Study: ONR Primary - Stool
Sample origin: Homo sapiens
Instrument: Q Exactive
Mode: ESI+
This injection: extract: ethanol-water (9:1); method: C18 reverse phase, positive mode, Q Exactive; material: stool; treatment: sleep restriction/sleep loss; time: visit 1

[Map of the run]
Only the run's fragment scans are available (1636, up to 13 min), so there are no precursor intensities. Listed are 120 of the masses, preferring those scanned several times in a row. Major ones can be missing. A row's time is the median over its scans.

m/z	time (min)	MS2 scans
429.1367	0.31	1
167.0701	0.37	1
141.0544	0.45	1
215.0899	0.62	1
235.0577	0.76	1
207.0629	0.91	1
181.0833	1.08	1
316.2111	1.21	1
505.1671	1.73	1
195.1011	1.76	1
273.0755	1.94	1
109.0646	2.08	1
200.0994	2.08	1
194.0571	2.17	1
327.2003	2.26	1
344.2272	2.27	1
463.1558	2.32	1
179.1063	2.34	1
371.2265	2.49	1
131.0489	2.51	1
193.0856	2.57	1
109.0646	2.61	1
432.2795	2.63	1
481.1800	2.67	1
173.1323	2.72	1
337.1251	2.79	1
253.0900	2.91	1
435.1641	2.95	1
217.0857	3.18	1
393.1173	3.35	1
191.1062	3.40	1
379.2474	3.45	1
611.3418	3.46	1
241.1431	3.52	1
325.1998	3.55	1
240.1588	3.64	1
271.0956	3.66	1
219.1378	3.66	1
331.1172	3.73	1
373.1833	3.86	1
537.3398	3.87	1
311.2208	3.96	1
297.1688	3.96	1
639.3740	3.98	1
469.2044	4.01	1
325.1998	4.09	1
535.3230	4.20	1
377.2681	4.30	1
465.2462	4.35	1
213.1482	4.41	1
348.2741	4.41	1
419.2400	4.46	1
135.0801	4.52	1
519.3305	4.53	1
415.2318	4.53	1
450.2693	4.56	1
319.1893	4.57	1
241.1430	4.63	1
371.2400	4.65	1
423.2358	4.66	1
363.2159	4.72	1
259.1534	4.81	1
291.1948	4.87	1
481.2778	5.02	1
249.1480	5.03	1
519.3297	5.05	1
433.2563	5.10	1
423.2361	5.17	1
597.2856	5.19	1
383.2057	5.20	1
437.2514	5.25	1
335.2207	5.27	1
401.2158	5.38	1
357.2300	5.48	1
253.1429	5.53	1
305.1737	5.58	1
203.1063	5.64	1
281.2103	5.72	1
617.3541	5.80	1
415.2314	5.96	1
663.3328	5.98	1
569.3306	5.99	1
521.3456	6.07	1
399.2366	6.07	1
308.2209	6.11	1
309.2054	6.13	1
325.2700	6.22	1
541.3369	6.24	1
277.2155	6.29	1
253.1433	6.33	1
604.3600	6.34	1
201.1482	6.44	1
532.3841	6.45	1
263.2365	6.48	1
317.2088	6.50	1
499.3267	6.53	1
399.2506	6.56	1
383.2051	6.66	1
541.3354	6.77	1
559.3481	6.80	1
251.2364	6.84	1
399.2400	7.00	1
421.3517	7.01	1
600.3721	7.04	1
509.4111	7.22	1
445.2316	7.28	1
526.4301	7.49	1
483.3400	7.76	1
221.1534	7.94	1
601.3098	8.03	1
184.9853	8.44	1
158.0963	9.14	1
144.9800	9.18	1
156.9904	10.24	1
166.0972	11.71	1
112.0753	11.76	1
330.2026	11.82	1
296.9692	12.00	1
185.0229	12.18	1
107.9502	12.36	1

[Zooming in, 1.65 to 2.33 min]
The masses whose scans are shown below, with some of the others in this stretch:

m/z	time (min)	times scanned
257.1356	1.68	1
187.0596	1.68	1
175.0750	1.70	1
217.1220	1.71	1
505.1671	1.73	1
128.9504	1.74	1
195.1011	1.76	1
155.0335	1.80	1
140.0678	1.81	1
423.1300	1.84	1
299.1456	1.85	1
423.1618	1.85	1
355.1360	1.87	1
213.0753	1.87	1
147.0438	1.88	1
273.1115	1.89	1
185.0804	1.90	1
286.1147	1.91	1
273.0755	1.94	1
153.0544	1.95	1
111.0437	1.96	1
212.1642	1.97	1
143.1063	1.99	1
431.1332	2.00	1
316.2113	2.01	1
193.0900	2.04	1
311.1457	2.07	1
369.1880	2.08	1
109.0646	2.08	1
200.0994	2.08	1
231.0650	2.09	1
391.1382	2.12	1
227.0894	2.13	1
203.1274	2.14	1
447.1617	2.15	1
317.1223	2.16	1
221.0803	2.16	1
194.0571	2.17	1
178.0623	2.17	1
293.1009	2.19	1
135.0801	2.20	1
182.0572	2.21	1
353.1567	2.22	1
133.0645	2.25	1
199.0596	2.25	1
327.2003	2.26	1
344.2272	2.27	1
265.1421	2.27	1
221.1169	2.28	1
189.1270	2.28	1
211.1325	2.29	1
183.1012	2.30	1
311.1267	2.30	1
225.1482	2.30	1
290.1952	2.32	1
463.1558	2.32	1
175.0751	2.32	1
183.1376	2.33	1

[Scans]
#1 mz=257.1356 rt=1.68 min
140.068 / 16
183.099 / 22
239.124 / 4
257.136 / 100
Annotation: Likely formula C11H22O5 ([M+Na]+, ion C11H22NaO5+). Estimated probability 0.92.
Peak assignments:
  257.136 C11H22NaO5+ precursor
  239.124 C11H20NaO4+ loss of H2O
  183.099 C8H16NaO3+ loss of C3H6O2

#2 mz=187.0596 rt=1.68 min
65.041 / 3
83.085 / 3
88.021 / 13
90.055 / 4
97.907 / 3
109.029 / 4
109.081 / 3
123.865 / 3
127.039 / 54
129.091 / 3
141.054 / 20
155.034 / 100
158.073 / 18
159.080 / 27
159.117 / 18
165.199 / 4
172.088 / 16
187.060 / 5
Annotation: Likely formula C8H10O5 ([M+H]+, ion C8H11O5+). Estimated probability 0.97.
Candidates for C8H10O5 [M+H]+, with the chance of each:
  dimethyl (2Z,4E)-2-hydroxyhexa-2,4-dienedioate, COC(=O)C=CC=C(O)C(=O)OC: 0.05
  4R-Talactone B, COC(=O)CC1=C(O)C(=O)OC1C: 0.05
  something else: 0.90
Peak assignments:
  187.060 C8H11O5+ precursor
  155.034 C7H7O4+ loss of CH4O
  141.054 C7H9O3+ loss of CH2O2
  127.039 C6H7O3+ loss of C2H4O2

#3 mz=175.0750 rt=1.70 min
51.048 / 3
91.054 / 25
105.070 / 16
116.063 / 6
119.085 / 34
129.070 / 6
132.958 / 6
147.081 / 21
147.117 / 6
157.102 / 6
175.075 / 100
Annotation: Composition C11H11O2+; not identified further. Estimated probability 1.00. Class: Coumarins and derivatives.
Peak assignments:
  175.075 C11H11O2+ precursor
  147.081 C10H11O+ loss of CO
  129.070 C10H9+ loss of CH2O2
  119.085 C9H11+ loss of C2O2
  116.063 C9H8+•
  105.070 C8H9+ loss of C3H2O2
  91.054 C7H7+ loss of C4H4O2

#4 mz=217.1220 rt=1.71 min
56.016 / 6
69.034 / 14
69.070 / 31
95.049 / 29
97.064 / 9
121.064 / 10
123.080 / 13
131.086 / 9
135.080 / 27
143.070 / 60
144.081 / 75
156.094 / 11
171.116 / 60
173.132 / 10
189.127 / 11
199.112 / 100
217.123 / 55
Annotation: Composition C14H17O2+; not identified further. Estimated probability 0.96.
Peak assignments:
  217.123 C14H17O2+ precursor
  199.112 C14H15O+ loss of H2O
  189.127 C13H17O+ loss of CO
  173.132 C13H17+ loss of CO2
  171.116 C13H15+ loss of CH2O2
  156.094 C12H12+•
  131.086 C10H11+ loss of C4H6O2
  121.064 C8H9O+ loss of C6H8O
  97.064 C6H9O+
  95.049 C6H7O+
  69.070 C5H9+
  69.034 C4H5O+

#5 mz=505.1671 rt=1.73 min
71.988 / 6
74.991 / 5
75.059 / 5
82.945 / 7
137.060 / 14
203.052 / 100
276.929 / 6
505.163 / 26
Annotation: Tentatively Hovetrichoside A, COc1cc(C(CO)C(OC2OC(CO)C(O)C(O)C2O)c2ccc(O)c(OC)c2)ccc1O or a related isomer (C23H30O11, [M+Na]+). Estimated probability 0.57.
Peak assignments:
  505.163 C23H30NaO11+ precursor
  203.052 C6H12NaO6+
  137.060 C8H9O2+

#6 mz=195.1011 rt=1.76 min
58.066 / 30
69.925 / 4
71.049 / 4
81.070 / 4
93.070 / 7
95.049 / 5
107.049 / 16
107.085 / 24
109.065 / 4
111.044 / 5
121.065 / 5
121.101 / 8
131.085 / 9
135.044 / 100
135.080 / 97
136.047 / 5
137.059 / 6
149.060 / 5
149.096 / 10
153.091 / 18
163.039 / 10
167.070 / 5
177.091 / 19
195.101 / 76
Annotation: Likely formula C11H14O3 ([M+H]+, ion C11H15O3+). Estimated probability 0.92.
Peak assignments:
  195.101 C11H15O3+ precursor
  177.091 C11H13O2+ loss of H2O
  167.070 C9H11O3+ loss of C2H4
  153.091 C9H13O2+ loss of C2H2O
  149.096 C10H13O+ loss of CH2O2
  149.060 C9H9O2+ loss of C2H6O
  137.059 C8H9O2+ loss of C3H6O
  135.044 C8H7O2+ loss of C3H8O
  131.085 C10H11+ loss of CH2O2 + H2O
  121.065 C8H9O+ loss of C3H6O2
  111.044 C6H7O2+ loss of C5H8O
  109.065 C7H9O+ loss of C4H6O2
  107.085 C8H11+ loss of C3H4O3
  107.049 C7H7O+ loss of C4H8O2
  95.049 C6H7O+
  93.070 C7H9+
  81.070 C6H9+
  71.049 C4H7O+

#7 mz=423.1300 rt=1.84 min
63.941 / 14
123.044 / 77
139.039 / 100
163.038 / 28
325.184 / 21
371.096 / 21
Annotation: Low-mass fragments fit 139.039 C7H7O3+, 123.044 C7H7O2+.

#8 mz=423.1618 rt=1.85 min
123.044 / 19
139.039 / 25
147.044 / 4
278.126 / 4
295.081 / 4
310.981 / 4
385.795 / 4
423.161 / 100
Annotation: Formula candidates: C19H28NaO9+ 0.51. If right, neutral C19H28O9, [M+Na]+. Assuming C19H28NaO9+: assigned product ions: 295.081 C14H15O7+, 147.044 C9H7O2+, 139.039 C7H7O3+, 123.044 C7H7O2+.

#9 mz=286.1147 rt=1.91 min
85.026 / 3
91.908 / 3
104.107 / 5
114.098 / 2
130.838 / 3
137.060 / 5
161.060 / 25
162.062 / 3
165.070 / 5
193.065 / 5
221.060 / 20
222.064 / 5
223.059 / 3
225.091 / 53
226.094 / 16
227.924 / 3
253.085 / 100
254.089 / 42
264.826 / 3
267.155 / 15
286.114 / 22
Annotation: Low-mass fragments fit 137.060 C8H9O2+, 104.107 C5H14NO+.

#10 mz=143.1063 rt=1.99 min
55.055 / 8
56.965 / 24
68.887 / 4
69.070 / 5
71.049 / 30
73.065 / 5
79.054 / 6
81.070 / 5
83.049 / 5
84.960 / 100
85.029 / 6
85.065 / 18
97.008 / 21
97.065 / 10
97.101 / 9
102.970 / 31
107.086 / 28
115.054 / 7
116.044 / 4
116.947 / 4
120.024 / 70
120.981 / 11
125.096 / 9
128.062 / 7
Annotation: Composition C8H15O2+; not identified further. Much of the strong signal is not assigned to this ion.

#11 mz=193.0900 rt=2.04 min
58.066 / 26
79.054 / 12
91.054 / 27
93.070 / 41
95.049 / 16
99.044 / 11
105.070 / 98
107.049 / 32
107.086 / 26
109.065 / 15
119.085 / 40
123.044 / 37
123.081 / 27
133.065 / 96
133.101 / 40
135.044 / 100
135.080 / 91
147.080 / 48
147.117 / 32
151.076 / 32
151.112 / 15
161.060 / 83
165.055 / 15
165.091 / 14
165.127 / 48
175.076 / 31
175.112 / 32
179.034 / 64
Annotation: Low-mass fragments fit 147.117 C11H15+, 133.101 C10H13+, 119.085 C9H11+.

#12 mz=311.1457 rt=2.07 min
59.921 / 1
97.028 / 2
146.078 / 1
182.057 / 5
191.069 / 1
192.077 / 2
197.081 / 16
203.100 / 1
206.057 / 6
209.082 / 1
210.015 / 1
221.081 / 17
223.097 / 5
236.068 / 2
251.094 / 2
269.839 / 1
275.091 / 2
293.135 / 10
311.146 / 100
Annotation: Best ion formula, uncertain: C14H24NaO6+. A better scan would help confirm this. Estimated probability 0.81.
Peak assignments:
  311.146 C14H24NaO6+ precursor
  293.135 C14H22NaO5+ loss of H2O
  223.097 C12H15O4+
  197.081 C10H13O4+
  192.077 C11H12O3+•
  97.028 C5H5O2+

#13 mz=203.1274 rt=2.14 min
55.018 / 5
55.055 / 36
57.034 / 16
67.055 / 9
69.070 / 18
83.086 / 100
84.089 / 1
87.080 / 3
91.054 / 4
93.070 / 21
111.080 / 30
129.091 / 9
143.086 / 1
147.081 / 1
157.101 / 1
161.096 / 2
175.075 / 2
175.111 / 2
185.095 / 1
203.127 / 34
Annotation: Composition C10H19O4+; not identified further. Estimated probability 1.00.
Candidates, with the chance of each:
  O=C(CCCCCCO)OCC(O)CO as [M+H-H2O]+ (in silico): 0.11
  2,3-dihydroxypropyl hept-4-enoate, CCC=CCCC(=O)OCC(O)CO as [M+H]+: 0.04
  something else: 0.85
Peak assignments:
  203.127 C10H19O4+ precursor
  129.091 C7H13O2+ loss of C3H6O2
  111.080 C7H11O+ loss of C3H8O3
  93.070 C7H9+
  91.054 C7H7+
  83.086 C6H11+
  69.070 C5H9+
  67.055 C5H7+
  57.034 C3H5O+
  55.055 C4H7+
  55.018 C3H3O+

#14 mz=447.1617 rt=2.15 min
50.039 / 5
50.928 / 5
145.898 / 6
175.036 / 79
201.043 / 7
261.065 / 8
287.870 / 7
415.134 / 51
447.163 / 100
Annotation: Best ion formula, uncertain: C21H28NaO9+. Estimated probability 0.69.
Peak assignments:
  447.163 C21H28NaO9+ precursor
  175.036 C8H8NaO3+

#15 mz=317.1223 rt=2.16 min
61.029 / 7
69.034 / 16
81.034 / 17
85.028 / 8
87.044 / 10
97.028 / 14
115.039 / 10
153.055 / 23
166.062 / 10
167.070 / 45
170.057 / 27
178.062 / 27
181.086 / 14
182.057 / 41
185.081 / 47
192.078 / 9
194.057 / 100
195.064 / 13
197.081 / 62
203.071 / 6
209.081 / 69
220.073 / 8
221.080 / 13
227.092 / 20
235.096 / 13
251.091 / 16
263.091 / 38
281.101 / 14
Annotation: Likely formula C14H20O8 ([M+H]+, ion C14H21O8+). Estimated probability 0.97.
Peak assignments:
  281.101 C14H17O6+ loss of 2 H2O
  263.091 C14H15O5+ loss of 3 H2O
  251.091 C13H15O5+
  235.096 C13H15O4+
  227.092 C11H15O5+ loss of C3H6O3
  221.080 C12H13O4+
  209.081 C11H13O4+
  203.071 C12H11O3+
  197.081 C10H13O4+
  195.064 C10H11O4+
  194.057 C10H10O4+•
  185.081 C9H13O4+
  182.057 C9H10O4+•
  181.086 C10H13O3+
  178.062 C10H10O3+•
  170.057 C8H10O4+•
  167.070 C9H11O3+
  153.055 C8H9O3+
  115.039 C5H7O3+
  97.028 C5H5O2+
  87.044 C4H7O2+
  85.028 C4H5O2+
  81.034 C5H5O+
  69.034 C4H5O+
  61.029 C2H5O2+

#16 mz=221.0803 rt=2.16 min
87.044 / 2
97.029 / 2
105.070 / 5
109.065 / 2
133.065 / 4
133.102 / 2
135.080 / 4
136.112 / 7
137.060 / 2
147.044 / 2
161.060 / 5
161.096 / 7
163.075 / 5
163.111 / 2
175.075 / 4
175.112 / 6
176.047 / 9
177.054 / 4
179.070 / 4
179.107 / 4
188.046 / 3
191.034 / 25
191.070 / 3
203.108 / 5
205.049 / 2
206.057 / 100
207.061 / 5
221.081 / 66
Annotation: Composition C12H13O4+; not identified further. Estimated probability 1.00.
Peak assignments:
  221.081 C12H13O4+ precursor
  206.057 C11H10O4+•
  191.034 C10H7O4+ loss of C2H6
  179.070 C10H11O3+ loss of C2H2O
  177.054 C10H9O3+ loss of C2H4O
  175.075 C11H11O2+ loss of CH2O2
  163.075 C10H11O2+ loss of C2H2O2
  161.060 C10H9O2+ loss of C2H4O2
  133.065 C9H9O+ loss of C3H4O3
  105.070 C8H9+

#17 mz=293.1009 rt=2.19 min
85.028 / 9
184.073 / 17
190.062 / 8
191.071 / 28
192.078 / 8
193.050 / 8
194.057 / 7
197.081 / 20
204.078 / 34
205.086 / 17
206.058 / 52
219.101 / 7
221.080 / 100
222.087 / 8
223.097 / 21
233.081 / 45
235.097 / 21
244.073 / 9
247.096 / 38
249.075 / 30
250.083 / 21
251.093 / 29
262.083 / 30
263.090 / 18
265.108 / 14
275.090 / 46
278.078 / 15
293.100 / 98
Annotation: Formula C15H16O6 ([M+H]+), rings plus double bonds: 8. No structure assigned.
Peak assignments:
  293.100 C15H17O6+ precursor
  278.078 C14H14O6+•
  275.090 C15H15O5+ loss of H2O
  265.108 C14H17O5+ loss of CO
  263.090 C14H15O5+ loss of CH2O
  262.083 C14H14O5+•
  250.083 C13H14O5+•
  249.075 C13H13O5+ loss of C2H4O
  247.096 C14H15O4+ loss of CH2O2
  235.097 C13H15O4+ loss of C2H2O2
  233.081 C13H13O4+ loss of C2H4O2
  223.097 C12H15O4+ loss of C3H2O2
  221.080 C12H13O4+ loss of C3H4O2
  219.101 C13H15O3+ loss of C2H2O3
  206.058 C11H10O4+•
  205.086 C12H13O3+ loss of C3H4O3
  204.078 C12H12O3+•
  197.081 C10H13O4+ loss of C5H4O2
  193.050 C10H9O4+
  191.071 C11H11O3+
  85.028 C4H5O2+

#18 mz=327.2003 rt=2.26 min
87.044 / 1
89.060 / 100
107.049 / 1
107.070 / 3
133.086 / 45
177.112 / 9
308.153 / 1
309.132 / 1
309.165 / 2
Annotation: [M+H]+ of C14H30O8: heptaethylene glycol, OCCOCCOCCOCCOCCOCCOCCO. Estimated probability 0.97.
Candidates for C14H30O8 [M+H]+, with the chance of each:
  heptaethylene glycol, OCCOCCOCCOCCOCCOCCOCCO: 0.97
  something else: 0.03
Peak assignments:
  177.112 C8H17O4+
  133.086 C6H13O3+
  89.060 C4H9O2+

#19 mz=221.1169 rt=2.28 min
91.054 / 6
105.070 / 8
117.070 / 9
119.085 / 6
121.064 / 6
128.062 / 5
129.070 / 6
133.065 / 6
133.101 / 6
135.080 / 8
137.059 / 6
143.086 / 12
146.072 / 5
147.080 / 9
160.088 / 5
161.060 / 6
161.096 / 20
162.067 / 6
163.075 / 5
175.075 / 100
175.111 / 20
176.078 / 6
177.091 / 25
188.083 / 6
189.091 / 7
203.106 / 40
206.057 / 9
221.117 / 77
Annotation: Composition C13H17O3+; not identified further. Estimated probability 1.00.
Peak assignments:
  221.117 C13H17O3+ precursor
  203.106 C13H15O2+ loss of H2O
  189.091 C12H13O2+ loss of CH4O
  177.091 C11H13O2+ loss of C2H4O
  175.111 C12H15O+ loss of CH2O2
  175.075 C11H11O2+ loss of C2H6O
  163.075 C10H11O2+ loss of C3H6O
  161.096 C11H13O+ loss of C2H4O2
  161.060 C10H9O2+ loss of C3H8O
  147.080 C10H11O+ loss of C3H6O2
  143.086 C11H11+ loss of C2H6O3
  137.059 C8H9O2+ loss of C5H8O
  133.101 C10H13+ loss of C3H4O3
  133.065 C9H9O+ loss of C4H8O2
  129.070 C10H9+ loss of C3H8O3
  121.064 C8H9O+
  119.085 C9H11+
  117.070 C9H9+
  105.070 C8H9+
  91.054 C7H7+

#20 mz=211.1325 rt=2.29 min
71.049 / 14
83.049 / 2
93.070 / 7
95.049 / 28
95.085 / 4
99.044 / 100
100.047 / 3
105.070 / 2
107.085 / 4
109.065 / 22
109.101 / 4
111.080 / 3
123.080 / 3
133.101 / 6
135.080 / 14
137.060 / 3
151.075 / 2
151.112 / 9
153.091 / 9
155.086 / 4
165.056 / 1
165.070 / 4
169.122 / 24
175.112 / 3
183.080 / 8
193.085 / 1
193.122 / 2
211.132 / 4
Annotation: Composition C12H19O3+; not identified further. Estimated probability 1.00.
Peak assignments:
  211.132 C12H19O3+ precursor
  169.122 C10H17O2+ loss of C2H2O
  153.091 C9H13O2+ loss of C3H6O
  151.112 C10H15O+ loss of C2H4O2
  133.101 C10H13+ loss of C2H6O3
  109.065 C7H9O+
  107.085 C8H11+
  99.044 C5H7O2+
  95.049 C6H7O+
  93.070 C7H9+
  71.049 C4H7O+

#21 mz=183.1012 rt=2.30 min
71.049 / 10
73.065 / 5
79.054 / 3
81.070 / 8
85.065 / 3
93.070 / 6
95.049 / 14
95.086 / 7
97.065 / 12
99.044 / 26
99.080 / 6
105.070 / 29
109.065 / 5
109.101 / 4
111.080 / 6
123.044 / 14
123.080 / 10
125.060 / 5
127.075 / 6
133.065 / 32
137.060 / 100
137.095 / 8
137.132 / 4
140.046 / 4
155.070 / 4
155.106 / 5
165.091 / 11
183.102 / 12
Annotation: Composition C10H15O3+; not identified further. Estimated probability 1.00.
Peak assignments:
  183.102 C10H15O3+ precursor
  165.091 C10H13O2+ loss of H2O
  155.106 C9H15O2+ loss of CO
  137.095 C9H13O+ loss of CH2O2
  137.060 C8H9O2+ loss of C2H6O
  133.065 C9H9O+
  127.075 C7H11O2+ loss of C3H4O
  125.060 C7H9O2+ loss of C3H6O
  123.044 C7H7O2+ loss of C3H8O
  111.080 C7H11O+ loss of C3H4O2
  109.065 C7H9O+ loss of C3H6O2
  105.070 C8H9+ loss of C2H6O3
  99.080 C6H11O+ loss of C4H4O2
  99.044 C5H7O2+ loss of C5H8O
  97.065 C6H9O+ loss of C4H6O2
  95.086 C7H11+ loss of C3H4O3
  95.049 C6H7O+ loss of C4H8O2
  93.070 C7H9+ loss of C3H6O3
  81.070 C6H9+
  73.065 C4H9O+
  71.049 C4H7O+

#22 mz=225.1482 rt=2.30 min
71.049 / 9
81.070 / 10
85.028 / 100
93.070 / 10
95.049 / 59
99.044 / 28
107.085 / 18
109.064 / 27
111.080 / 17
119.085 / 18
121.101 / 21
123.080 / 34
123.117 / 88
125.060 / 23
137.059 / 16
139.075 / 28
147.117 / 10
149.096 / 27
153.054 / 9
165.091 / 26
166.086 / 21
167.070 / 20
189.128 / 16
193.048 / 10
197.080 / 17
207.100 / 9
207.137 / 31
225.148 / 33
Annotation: Composition C13H21O3+; not identified further. Estimated probability 1.00.
Peak assignments:
  225.148 C13H21O3+ precursor
  207.137 C13H19O2+ loss of H2O
  189.128 C13H17O+ loss of 2 H2O
  167.070 C9H11O3+ loss of C4H10
  165.091 C10H13O2+ loss of C3H8O
  153.054 C8H9O3+ loss of C5H12
  149.096 C10H13O+ loss of C3H8O2
  147.117 C11H15+ loss of C2H6O3
  139.075 C8H11O2+ loss of C5H10O
  137.059 C8H9O2+ loss of C5H12O
  125.060 C7H9O2+
  123.117 C9H15+
  119.085 C9H11+
  111.080 C7H11O+
  109.064 C7H9O+
  107.085 C8H11+
  99.044 C5H7O2+
  95.049 C6H7O+
  93.070 C7H9+
  85.028 C4H5O2+
  81.070 C6H9+
  71.049 C4H7O+

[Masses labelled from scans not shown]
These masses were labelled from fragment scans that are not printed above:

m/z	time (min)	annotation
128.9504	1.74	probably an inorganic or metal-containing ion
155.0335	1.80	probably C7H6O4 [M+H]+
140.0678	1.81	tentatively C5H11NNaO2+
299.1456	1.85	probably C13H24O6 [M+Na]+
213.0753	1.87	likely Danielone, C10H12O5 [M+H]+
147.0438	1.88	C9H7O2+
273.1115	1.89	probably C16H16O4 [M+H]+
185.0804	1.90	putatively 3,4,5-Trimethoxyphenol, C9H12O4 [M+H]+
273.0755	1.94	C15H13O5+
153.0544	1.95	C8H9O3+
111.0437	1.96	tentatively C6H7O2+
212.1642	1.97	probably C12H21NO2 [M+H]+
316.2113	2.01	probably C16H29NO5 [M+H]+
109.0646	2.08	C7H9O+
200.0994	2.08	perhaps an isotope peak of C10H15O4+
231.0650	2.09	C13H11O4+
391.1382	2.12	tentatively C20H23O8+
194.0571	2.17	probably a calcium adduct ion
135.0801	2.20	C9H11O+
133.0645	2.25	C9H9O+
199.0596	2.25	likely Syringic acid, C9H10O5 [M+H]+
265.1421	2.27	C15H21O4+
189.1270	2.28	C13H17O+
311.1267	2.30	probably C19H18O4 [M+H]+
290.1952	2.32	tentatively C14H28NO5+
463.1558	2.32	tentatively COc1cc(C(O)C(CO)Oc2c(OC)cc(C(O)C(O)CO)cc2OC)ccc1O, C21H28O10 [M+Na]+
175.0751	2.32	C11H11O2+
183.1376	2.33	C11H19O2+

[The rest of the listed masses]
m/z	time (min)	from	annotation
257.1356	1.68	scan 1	probably C11H22O5 [M+Na]+
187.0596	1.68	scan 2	probably C8H10O5 [M+H]+
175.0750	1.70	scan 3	C11H11O2+
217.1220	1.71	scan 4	C14H17O2+
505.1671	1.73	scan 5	tentatively Hovetrichoside A or an isomer, C23H30O11 [M+Na]+
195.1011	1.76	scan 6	probably C11H14O3 [M+H]+
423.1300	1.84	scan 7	unknown
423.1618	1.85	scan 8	unknown
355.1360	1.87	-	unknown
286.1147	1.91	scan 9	unknown
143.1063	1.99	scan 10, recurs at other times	probably C8H15O2+ (the spectrum may be mixed) (perhaps background, or a peak's tail)
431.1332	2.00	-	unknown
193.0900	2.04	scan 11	unknown
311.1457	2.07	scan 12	tentatively C14H24NaO6+
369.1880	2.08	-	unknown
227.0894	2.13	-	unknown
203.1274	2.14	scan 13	C10H19O4+
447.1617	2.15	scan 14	tentatively C21H28NaO9+
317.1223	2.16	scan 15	probably C14H20O8 [M+H]+
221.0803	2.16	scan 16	C12H13O4+
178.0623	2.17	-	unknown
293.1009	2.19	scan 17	probably C15H16O6 [M+H]+
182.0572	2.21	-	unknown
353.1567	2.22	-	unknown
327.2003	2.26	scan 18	heptaethylene glycol, C14H30O8 [M+H]+, usually a lab contaminant
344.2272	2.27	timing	probably [M+NH4]+ of the molecule that gives 327.2003 (heptaethylene glycol), usually a lab contaminant
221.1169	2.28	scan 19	C13H17O3+
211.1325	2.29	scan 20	C12H19O3+
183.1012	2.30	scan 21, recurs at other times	C10H15O3+ (perhaps background, or a peak's tail)
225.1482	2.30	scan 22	C13H21O3+

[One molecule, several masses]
- At 2.26 min, 2 masses probably come from one molecule, heptaethylene glycol (C14H30O8), usually a lab contaminant: 327.2003 [M+H]+ and 344.2272 [M+NH4]+.